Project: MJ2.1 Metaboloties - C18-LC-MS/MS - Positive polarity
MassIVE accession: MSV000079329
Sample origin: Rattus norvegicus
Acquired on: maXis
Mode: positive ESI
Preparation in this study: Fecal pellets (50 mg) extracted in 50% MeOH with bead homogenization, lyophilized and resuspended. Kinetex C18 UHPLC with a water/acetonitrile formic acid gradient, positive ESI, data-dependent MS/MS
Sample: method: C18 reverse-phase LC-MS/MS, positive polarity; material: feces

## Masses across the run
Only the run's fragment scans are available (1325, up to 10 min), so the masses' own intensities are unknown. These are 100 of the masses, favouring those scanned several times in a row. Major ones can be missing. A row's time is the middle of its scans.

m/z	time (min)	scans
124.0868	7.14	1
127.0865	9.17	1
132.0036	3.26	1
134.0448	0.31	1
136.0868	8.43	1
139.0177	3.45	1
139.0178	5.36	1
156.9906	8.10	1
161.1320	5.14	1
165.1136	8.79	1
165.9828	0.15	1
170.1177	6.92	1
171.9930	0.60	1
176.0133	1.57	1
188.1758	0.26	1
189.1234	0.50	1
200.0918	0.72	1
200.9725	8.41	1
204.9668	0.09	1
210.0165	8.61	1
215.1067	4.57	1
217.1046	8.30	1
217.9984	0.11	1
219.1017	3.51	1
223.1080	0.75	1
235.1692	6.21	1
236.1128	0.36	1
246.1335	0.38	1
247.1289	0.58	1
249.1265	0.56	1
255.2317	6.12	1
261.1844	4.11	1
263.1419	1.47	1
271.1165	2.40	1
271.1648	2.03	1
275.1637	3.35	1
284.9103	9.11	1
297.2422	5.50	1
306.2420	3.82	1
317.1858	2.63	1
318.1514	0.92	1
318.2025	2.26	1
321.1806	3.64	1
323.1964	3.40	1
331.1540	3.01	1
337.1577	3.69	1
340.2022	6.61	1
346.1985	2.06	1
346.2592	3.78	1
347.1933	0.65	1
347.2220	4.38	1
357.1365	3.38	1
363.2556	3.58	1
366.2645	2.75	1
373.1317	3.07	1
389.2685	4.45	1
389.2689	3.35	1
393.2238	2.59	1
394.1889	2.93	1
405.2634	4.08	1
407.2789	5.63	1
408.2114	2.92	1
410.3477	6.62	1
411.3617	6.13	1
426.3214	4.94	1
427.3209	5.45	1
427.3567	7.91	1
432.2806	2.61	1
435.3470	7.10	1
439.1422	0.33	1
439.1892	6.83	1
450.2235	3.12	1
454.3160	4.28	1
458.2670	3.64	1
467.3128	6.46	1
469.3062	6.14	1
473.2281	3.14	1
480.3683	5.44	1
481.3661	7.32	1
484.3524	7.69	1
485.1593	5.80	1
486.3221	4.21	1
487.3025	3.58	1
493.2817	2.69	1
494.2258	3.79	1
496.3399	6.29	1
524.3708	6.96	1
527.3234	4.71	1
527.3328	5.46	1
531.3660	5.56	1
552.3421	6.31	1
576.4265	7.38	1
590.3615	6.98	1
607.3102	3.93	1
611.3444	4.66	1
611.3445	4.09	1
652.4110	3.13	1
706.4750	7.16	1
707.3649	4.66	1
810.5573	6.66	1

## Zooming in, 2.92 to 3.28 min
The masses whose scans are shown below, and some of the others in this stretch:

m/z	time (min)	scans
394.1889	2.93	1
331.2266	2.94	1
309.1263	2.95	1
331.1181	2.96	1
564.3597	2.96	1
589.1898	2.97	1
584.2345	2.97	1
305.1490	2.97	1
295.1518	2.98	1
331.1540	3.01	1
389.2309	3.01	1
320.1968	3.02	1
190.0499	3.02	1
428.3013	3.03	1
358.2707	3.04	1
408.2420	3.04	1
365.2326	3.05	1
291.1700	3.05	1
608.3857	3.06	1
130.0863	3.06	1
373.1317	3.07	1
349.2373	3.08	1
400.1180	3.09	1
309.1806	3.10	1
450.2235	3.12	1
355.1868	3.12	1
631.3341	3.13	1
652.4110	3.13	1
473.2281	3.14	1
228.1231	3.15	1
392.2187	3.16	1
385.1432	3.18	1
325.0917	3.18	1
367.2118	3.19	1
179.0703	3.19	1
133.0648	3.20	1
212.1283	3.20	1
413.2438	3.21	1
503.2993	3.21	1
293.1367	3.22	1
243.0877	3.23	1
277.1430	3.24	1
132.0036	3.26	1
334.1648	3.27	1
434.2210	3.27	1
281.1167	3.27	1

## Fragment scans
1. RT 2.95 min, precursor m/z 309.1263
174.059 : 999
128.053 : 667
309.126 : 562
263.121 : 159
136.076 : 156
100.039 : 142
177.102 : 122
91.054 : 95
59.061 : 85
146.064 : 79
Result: The ion is C15H21N2O3S+. (p = 1.00). Likely class: Carboxylic acids and derivatives.
Peak formulas, by exact mass: 309.126: C15H21N2O3S+ precursor; 263.121: C14H19N2OS+; 177.102: C10H13N2O+; 174.059: C7H12NO2S+; 146.064: C6H12NOS+; 136.076: C8H10NO+; 128.053: C6H10NS+; 100.039: C4H6NO2+; 91.054: C7H7+; 59.061: C2H7N2+

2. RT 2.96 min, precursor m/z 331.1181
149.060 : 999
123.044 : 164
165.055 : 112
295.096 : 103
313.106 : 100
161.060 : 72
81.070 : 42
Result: Ion C18H19O6+, likely [M+H]+ of C18H18O6; structure open. (p = 0.99). Likely class: Furanoid lignans.
Peak formulas, by exact mass: 313.106: C18H17O5+; 295.096: C18H15O4+; 165.055: C9H9O3+; 161.060: C10H9O2+; 149.060: C9H9O2+; 123.044: C7H7O2+; 81.070: C6H9+
Chance of each structure for C18H18O6 [M+H]+: 3,4-bis[(3,4-dihydroxyphenyl)methyl]oxolan-2-one, O=C1OCC(Cc2ccc(O)c(O)c2)C1Cc1ccc(O)c(O)c1 13%; O=C1OCC(Cc2cc(O)cc(O)c2)C1Cc1cc(O)cc(O)c1 (in silico) 6%; not listed 81%

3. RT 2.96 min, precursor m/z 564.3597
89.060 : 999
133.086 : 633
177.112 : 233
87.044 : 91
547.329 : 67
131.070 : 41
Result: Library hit: dodecaethylene glycol; C24H50O13; [M+NH4]+; OCCOCCOCCOCCOCCOCCOCCOCCOCCOCCOCCOCCO.
Peak formulas, by exact mass: 177.112: C8H17O4+ (piece *CCOCCOCCOCCO); 133.086: C6H13O3+ (piece *CCOCCOCCO); 131.070: C6H11O3+; 89.060: C4H9O2+ (piece *CCOCCO); 87.044: C4H7O2+

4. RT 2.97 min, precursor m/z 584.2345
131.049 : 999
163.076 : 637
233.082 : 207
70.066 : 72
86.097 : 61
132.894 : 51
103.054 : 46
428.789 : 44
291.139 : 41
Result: Ion C27H38NO13+, likely [M+NH4]+ of C27H34O13; structure open. (p = 0.96). Likely class: Lignan glycosides.
Peak formulas, by exact mass: 291.139: C20H19O2+; 233.082: C13H13O4+; 163.076: C10H11O2+; 131.049: C9H7O+; 103.054: C8H7+
Chance of each structure for C27H34O13 [M+NH4]+: COc1cc(C2OCC3C(c4cc(OC)c(OC5OC(CO)C(O)C(O)C5O)c(OC)c4)OCC23O)ccc1O (in silico) 9%; COc1cc(C2OCC3(O)C(c4cc(OC)c(OC5OC(CO)C(O)C(O)C5O)c(OC)c4)OCC23)ccc1O (in silico) 6%; COc1cc(C2OCC3(O)C(c4cc(OC)c(O)c(OC)c4)OCC23)ccc1OC1OC(CO)C(O)C(O)C1O 3%; Fraxiresinol 1-O-glucoside, COc1cc(C2OCC3(OC4OC(CO)C(O)C(O)C4O)C(c4cc(OC)c(O)c(OC)c4)OCC23)ccc1O 3%; not listed 79%

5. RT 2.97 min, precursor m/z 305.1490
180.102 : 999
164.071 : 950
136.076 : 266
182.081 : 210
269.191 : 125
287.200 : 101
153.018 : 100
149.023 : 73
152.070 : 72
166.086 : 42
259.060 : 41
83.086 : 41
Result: The ion is C16H21N2O4+. (p = 0.99).
Peak formulas, by exact mass: 182.081: C9H12NO3+; 180.102: C10H14NO2+; 166.086: C9H12NO2+; 164.071: C9H10NO2+; 153.018: C7H5O4+; 152.070: C8H10NO2+; 149.023: C8H5O3+; 136.076: C8H10NO+; 83.086: C6H11+

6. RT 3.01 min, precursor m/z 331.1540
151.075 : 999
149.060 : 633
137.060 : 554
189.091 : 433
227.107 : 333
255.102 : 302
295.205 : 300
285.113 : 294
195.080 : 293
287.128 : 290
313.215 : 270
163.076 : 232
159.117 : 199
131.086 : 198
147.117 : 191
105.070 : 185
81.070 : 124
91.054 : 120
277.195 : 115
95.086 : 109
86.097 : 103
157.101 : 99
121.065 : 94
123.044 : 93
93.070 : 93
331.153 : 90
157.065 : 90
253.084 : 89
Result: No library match. No confident formula. Losses from the precursor: C2H6O to 285.113. Low-mass fragments fit 159.117 C12H15+, 157.101 C12H13+, 147.117 C11H15+, 131.086 C10H11+, 123.044 C7H7O2+, 121.065 C8H9O+, 105.070 C8H9+, 95.086 C7H11+, 93.070 C7H9+, 91.054 C7H7+, 86.097 C5H12N+, 81.070 C6H9+.

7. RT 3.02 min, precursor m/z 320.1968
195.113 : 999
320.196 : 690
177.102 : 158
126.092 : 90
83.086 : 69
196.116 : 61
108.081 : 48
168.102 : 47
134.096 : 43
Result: C17H26N3O3+ fits the precursor's mass; [M+H]+ of C17H25N3O3. Structure not assigned.
Peak formulas, by exact mass: 320.196: C17H26N3O3+ precursor; 195.113: C10H15N2O2+; 177.102: C10H13N2O+; 168.102: C9H14NO2+; 134.096: C9H12N+; 126.092: C7H12NO+; 108.081: C7H10N+; 83.086: C6H11+

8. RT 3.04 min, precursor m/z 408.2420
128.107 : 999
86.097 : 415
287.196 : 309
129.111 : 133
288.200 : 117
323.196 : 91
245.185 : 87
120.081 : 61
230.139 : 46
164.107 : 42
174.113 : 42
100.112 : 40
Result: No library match. No confident formula. Low-mass fragments fit 128.107 C7H14NO+, 120.081 C8H10N+, 86.097 C5H12N+. Often a marker: 86.097 (leucine or isoleucine immonium); isomers are possible.

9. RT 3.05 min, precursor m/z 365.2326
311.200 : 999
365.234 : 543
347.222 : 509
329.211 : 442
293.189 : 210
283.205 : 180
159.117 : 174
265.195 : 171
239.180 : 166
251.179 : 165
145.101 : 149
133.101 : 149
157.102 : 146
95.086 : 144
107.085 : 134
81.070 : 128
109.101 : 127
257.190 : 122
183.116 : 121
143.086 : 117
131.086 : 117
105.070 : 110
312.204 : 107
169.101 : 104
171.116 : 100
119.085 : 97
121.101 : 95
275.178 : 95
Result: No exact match. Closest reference: a known compound, CC(CCC(=O)O)C1CCC2C3C(=O)C(O)C4CC(O)CCC4(C)C3CCC12C ([M+H]+ 407.2792), shifted by -42.0470 (-C3H6). So [M+H]+ of C21H32O5. The formula is firmer than the structure.
Peak formulas, by exact mass: 365.234: C21H33O5+ precursor; 347.222: C21H31O4+; 329.211: C21H29O3+; 311.200: C21H27O2+; 293.189: C21H25O+; 265.195: C20H25+; 251.179: C19H23+; 239.180: C18H23+; 183.116: C14H15+; 171.116: C13H15+; 169.101: C13H13+; 159.117: C12H15+; 157.102: C12H13+; 145.101: C11H13+; 143.086: C11H11+; 133.101: C10H13+; 131.086: C10H11+; 121.101: C9H13+; 119.085: C9H11+; 109.101: C8H13+; 107.085: C8H11+; 105.070: C8H9+; 95.086: C7H11+; 81.070: C6H9+

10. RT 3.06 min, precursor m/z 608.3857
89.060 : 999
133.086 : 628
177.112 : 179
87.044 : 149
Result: Tentative: HO-PEG13-OH (C26H54O14, [M+NH4]+), OCCOCCOCCOCCOCCOCCOCCOCCOCCOCCOCCOCCOCCO, or a close isomer.
Peak formulas, by exact mass: 177.112: C8H17O4+; 133.086: C6H13O3+; 89.060: C4H9O2+; 87.044: C4H7O2+

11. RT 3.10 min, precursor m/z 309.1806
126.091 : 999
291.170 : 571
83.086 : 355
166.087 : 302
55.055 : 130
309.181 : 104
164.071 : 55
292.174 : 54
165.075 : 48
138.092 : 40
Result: Tentative composition C16H25N2O4+. This ion alone may not settle the call. (p = 0.54).
Peak formulas, by exact mass: 309.181: C16H25N2O4+ precursor; 291.170: C16H23N2O3+; 166.087: C9H12NO2+; 164.071: C9H10NO2+; 138.092: C8H12NO+; 126.091: C7H12NO+; 83.086: C6H11+; 55.055: C4H7+

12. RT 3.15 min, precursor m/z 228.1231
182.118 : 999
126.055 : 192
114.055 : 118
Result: Ion C11H18NO4+, likely [M+H]+ of C11H17NO4; structure open. (p = 0.98). Likely class: Carboxylic acids and derivatives.
Peak formulas, by exact mass: 182.118: C10H16NO2+; 126.055: C6H8NO2+; 114.055: C5H8NO2+
Chance of each structure for C11H17NO4 [M+H]+: 2-(2,6-dioxopiperidin-1-yl)-4-methylpentanoic acid, CC(C)CC(C(=O)O)N1C(=O)CCCC1=O 14%; 2-(2,6-dioxopiperidin-1-yl)-3-methylpentanoic acid, CCC(C)C(C(=O)O)N1C(=O)CCCC1=O 14%; 2-(2,6-dioxopiperidin-1-yl)hexanoic acid, CCCCC(C(=O)O)N1C(=O)CCCC1=O 8%; not listed 64%

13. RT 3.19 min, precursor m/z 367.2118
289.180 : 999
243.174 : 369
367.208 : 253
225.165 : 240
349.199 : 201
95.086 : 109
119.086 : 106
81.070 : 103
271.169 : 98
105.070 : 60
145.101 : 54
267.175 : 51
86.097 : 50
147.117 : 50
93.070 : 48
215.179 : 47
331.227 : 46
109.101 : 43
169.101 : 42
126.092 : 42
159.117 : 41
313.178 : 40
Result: The ion is C20H31O6+. (p = 1.00).
Peak formulas, by exact mass: 367.208: C20H31O6+ precursor; 289.180: C18H25O3+; 271.169: C18H23O2+; 267.175: C19H23O+; 243.174: C17H23O+; 225.165: C17H21+; 215.179: C16H23+; 169.101: C13H13+; 159.117: C12H15+; 147.117: C11H15+; 145.101: C11H13+; 119.086: C9H11+; 109.101: C8H13+; 105.070: C8H9+; 95.086: C7H11+; 93.070: C7H9+; 81.070: C6H9+

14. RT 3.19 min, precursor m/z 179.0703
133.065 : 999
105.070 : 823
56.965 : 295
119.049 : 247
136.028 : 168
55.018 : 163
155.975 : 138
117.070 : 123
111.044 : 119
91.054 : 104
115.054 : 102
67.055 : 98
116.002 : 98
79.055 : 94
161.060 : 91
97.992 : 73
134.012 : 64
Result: Ion C10H11O3+, likely [M+H]+ of C10H10O3; structure open. (p = 0.82).
Peak formulas, by exact mass: 161.060: C10H9O2+; 133.065: C9H9O+; 119.049: C8H7O+; 117.070: C9H9+; 115.054: C9H7+; 111.044: C6H7O2+; 105.070: C8H9+; 91.054: C7H7+; 79.055: C6H7+; 67.055: C5H7+; 55.018: C3H3O+

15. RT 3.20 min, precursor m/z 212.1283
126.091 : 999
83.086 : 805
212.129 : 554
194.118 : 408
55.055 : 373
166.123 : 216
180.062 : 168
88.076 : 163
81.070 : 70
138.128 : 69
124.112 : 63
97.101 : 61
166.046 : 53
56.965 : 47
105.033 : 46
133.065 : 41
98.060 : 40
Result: The ion is C11H18NO3+. (p = 1.00).
Peak formulas, by exact mass: 212.129: C11H18NO3+ precursor; 194.118: C11H16NO2+; 166.123: C10H16NO+; 138.128: C9H16N+; 133.065: C9H9O+; 126.091: C7H12NO+; 124.112: C8H14N+; 105.033: C7H5O+; 98.060: C5H8NO+; 97.101: C7H13+; 88.076: C4H10NO+; 83.086: C6H11+; 81.070: C6H9+; 55.055: C4H7+

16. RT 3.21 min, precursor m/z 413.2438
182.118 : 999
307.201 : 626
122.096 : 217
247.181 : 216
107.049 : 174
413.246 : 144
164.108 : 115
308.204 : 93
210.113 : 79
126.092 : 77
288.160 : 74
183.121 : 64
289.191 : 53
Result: Tentative composition C24H33N2O4+. (p = 0.79).
Peak formulas, by exact mass: 413.246: C24H33N2O4+ precursor; 307.201: C17H27N2O3+; 289.191: C17H25N2O2+; 288.160: C17H22NO3+; 247.181: C15H23N2O+; 210.113: C11H16NO3+; 182.118: C10H16NO2+; 164.108: C10H14NO+; 126.092: C7H12NO+; 122.096: C8H12N+; 107.049: C7H7O+

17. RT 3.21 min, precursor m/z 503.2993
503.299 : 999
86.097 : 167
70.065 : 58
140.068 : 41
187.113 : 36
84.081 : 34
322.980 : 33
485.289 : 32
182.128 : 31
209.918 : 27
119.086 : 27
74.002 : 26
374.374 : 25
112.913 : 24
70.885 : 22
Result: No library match. No confident formula. Losses from the precursor: H2O to 485.289. Low-mass fragments fit 119.086 C9H11+, 86.097 C5H12N+, 84.081 C5H10N+, 70.065 C4H8N+. Often a marker: 86.097 (leucine or isoleucine immonium), 84.081 (lysine or pipecolate immonium), 70.065 (proline immonium); isomers are possible.

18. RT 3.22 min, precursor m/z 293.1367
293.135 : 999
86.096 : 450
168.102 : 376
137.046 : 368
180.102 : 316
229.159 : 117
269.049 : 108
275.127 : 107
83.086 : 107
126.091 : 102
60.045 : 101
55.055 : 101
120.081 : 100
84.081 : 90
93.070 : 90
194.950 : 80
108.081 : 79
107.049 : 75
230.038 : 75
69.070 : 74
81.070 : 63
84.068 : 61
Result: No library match. No confident formula. Losses from the precursor: H2O to 275.127. Low-mass fragments fit 120.081 C8H10N+, 108.081 C7H10N+, 107.049 C7H7O+, 93.070 C7H9+, 86.096 C5H12N+, 84.081 C5H10N+, 83.086 C6H11+, 81.070 C6H9+, 69.070 C5H9+, 60.045 C2H6NO+, 55.055 C4H7+. Often a marker: 120.081 (phenylalanine immonium), 86.096 (leucine or isoleucine immonium), 84.081 (lysine or pipecolate immonium); isomers are possible.

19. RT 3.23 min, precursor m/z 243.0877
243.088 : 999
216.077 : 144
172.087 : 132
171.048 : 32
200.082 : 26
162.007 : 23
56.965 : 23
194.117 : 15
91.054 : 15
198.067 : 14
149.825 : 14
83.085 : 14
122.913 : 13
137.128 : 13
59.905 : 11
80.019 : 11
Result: [M+H]+ of C12H10N4O2; best candidate, uncertain: lumichrome, Cc1cc2nc3[nH]c(=O)[nH]c(=O)c3nc2cc1C. (p = 0.53). Likely class: Pteridines and derivatives. This scan alone may not settle the call.
Peak formulas, by exact mass: 243.088: C12H11N4O2+ precursor; 216.077: C11H10N3O2+; 200.082: C11H10N3O+; 172.087: C10H10N3+; 91.054: C7H7+
Chance of each structure for C12H10N4O2 [M+H]+: lumichrome, Cc1cc2nc3[nH]c(=O)[nH]c(=O)c3nc2cc1C 53%; 9,10-dimethylbenzo[g]pteridine-2,4-dione, Cc1cccc2nc3c(=O)[nH]c(=O)nc-3n(C)c12 9%; Cc1cc(C)c2nc3c(=O)[nH][nH]c(=O)c3nc2c1 4%; not listed 34%

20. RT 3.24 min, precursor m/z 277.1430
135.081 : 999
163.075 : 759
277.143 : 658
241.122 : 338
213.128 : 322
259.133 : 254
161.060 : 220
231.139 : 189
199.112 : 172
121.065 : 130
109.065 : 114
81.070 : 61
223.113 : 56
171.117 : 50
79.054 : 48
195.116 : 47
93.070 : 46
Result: The ion is C16H21O4+. (p = 0.99).
Peak formulas, by exact mass: 277.143: C16H21O4+ precursor; 259.133: C16H19O3+; 241.122: C16H17O2+; 231.139: C15H19O2+; 213.128: C15H17O+; 199.112: C14H15O+; 195.116: C15H15+; 171.117: C13H15+; 163.075: C10H11O2+; 161.060: C10H9O2+; 135.081: C9H11O+; 121.065: C8H9O+; 109.065: C7H9O+; 93.070: C7H9+; 81.070: C6H9+; 79.054: C6H7+

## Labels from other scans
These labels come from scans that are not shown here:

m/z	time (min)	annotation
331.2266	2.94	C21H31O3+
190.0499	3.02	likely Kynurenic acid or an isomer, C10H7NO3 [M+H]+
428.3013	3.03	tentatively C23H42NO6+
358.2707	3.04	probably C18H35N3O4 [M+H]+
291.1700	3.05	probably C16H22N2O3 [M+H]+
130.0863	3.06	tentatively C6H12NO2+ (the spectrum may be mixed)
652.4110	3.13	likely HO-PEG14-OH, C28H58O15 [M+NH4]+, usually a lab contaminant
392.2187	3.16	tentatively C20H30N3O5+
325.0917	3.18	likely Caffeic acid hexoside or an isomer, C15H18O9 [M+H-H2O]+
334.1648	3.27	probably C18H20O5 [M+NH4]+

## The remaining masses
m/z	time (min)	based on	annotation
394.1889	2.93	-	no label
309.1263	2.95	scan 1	C15H21N2O3S+
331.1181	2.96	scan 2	probably C18H18O6 [M+H]+
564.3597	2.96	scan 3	putatively dodecaethylene glycol, C24H50O13 [M+NH4]+, usually a lab contaminant
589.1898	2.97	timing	probably [M+Na]+ of the molecule that gives 584.2345 (C27H34O13)
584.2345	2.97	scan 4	probably C27H34O13 [M+NH4]+
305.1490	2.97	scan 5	C16H21N2O4+
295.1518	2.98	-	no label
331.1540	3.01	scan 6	no label
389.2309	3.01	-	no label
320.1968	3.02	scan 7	probably C17H25N3O3 [M+H]+
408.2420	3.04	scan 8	no label
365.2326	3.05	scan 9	probably C21H32O5 [M+H]+
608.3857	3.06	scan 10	tentatively HO-PEG13-OH or an isomer, C26H54O14 [M+NH4]+, usually a lab contaminant
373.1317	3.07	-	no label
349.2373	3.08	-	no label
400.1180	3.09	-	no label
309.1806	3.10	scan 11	tentatively C16H25N2O4+
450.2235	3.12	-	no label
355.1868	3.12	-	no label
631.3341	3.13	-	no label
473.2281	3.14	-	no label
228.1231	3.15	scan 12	probably C11H17NO4 [M+H]+
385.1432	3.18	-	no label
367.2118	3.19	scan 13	C20H31O6+
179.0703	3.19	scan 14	probably C10H10O3 [M+H]+
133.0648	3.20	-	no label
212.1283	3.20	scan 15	C11H18NO3+
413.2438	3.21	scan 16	tentatively C24H33N2O4+
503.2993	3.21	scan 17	no label
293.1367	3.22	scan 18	no label
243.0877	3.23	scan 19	tentatively lumichrome, C12H10N4O2 [M+H]+
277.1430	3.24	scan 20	C16H21O4+
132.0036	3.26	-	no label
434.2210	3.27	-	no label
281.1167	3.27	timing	probably [M+H-2H2O]+ of the molecule that gives 334.1648 (C18H20O5)

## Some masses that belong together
- At 2.97 min, 2 masses probably come from one molecule, C27H34O13: 584.2345 [M+NH4]+ and 589.1898 [M+Na]+.
- At 3.27 min, 2 masses probably come from one molecule, C18H20O5: 334.1648 [M+NH4]+ and 281.1167 [M+H-2H2O]+.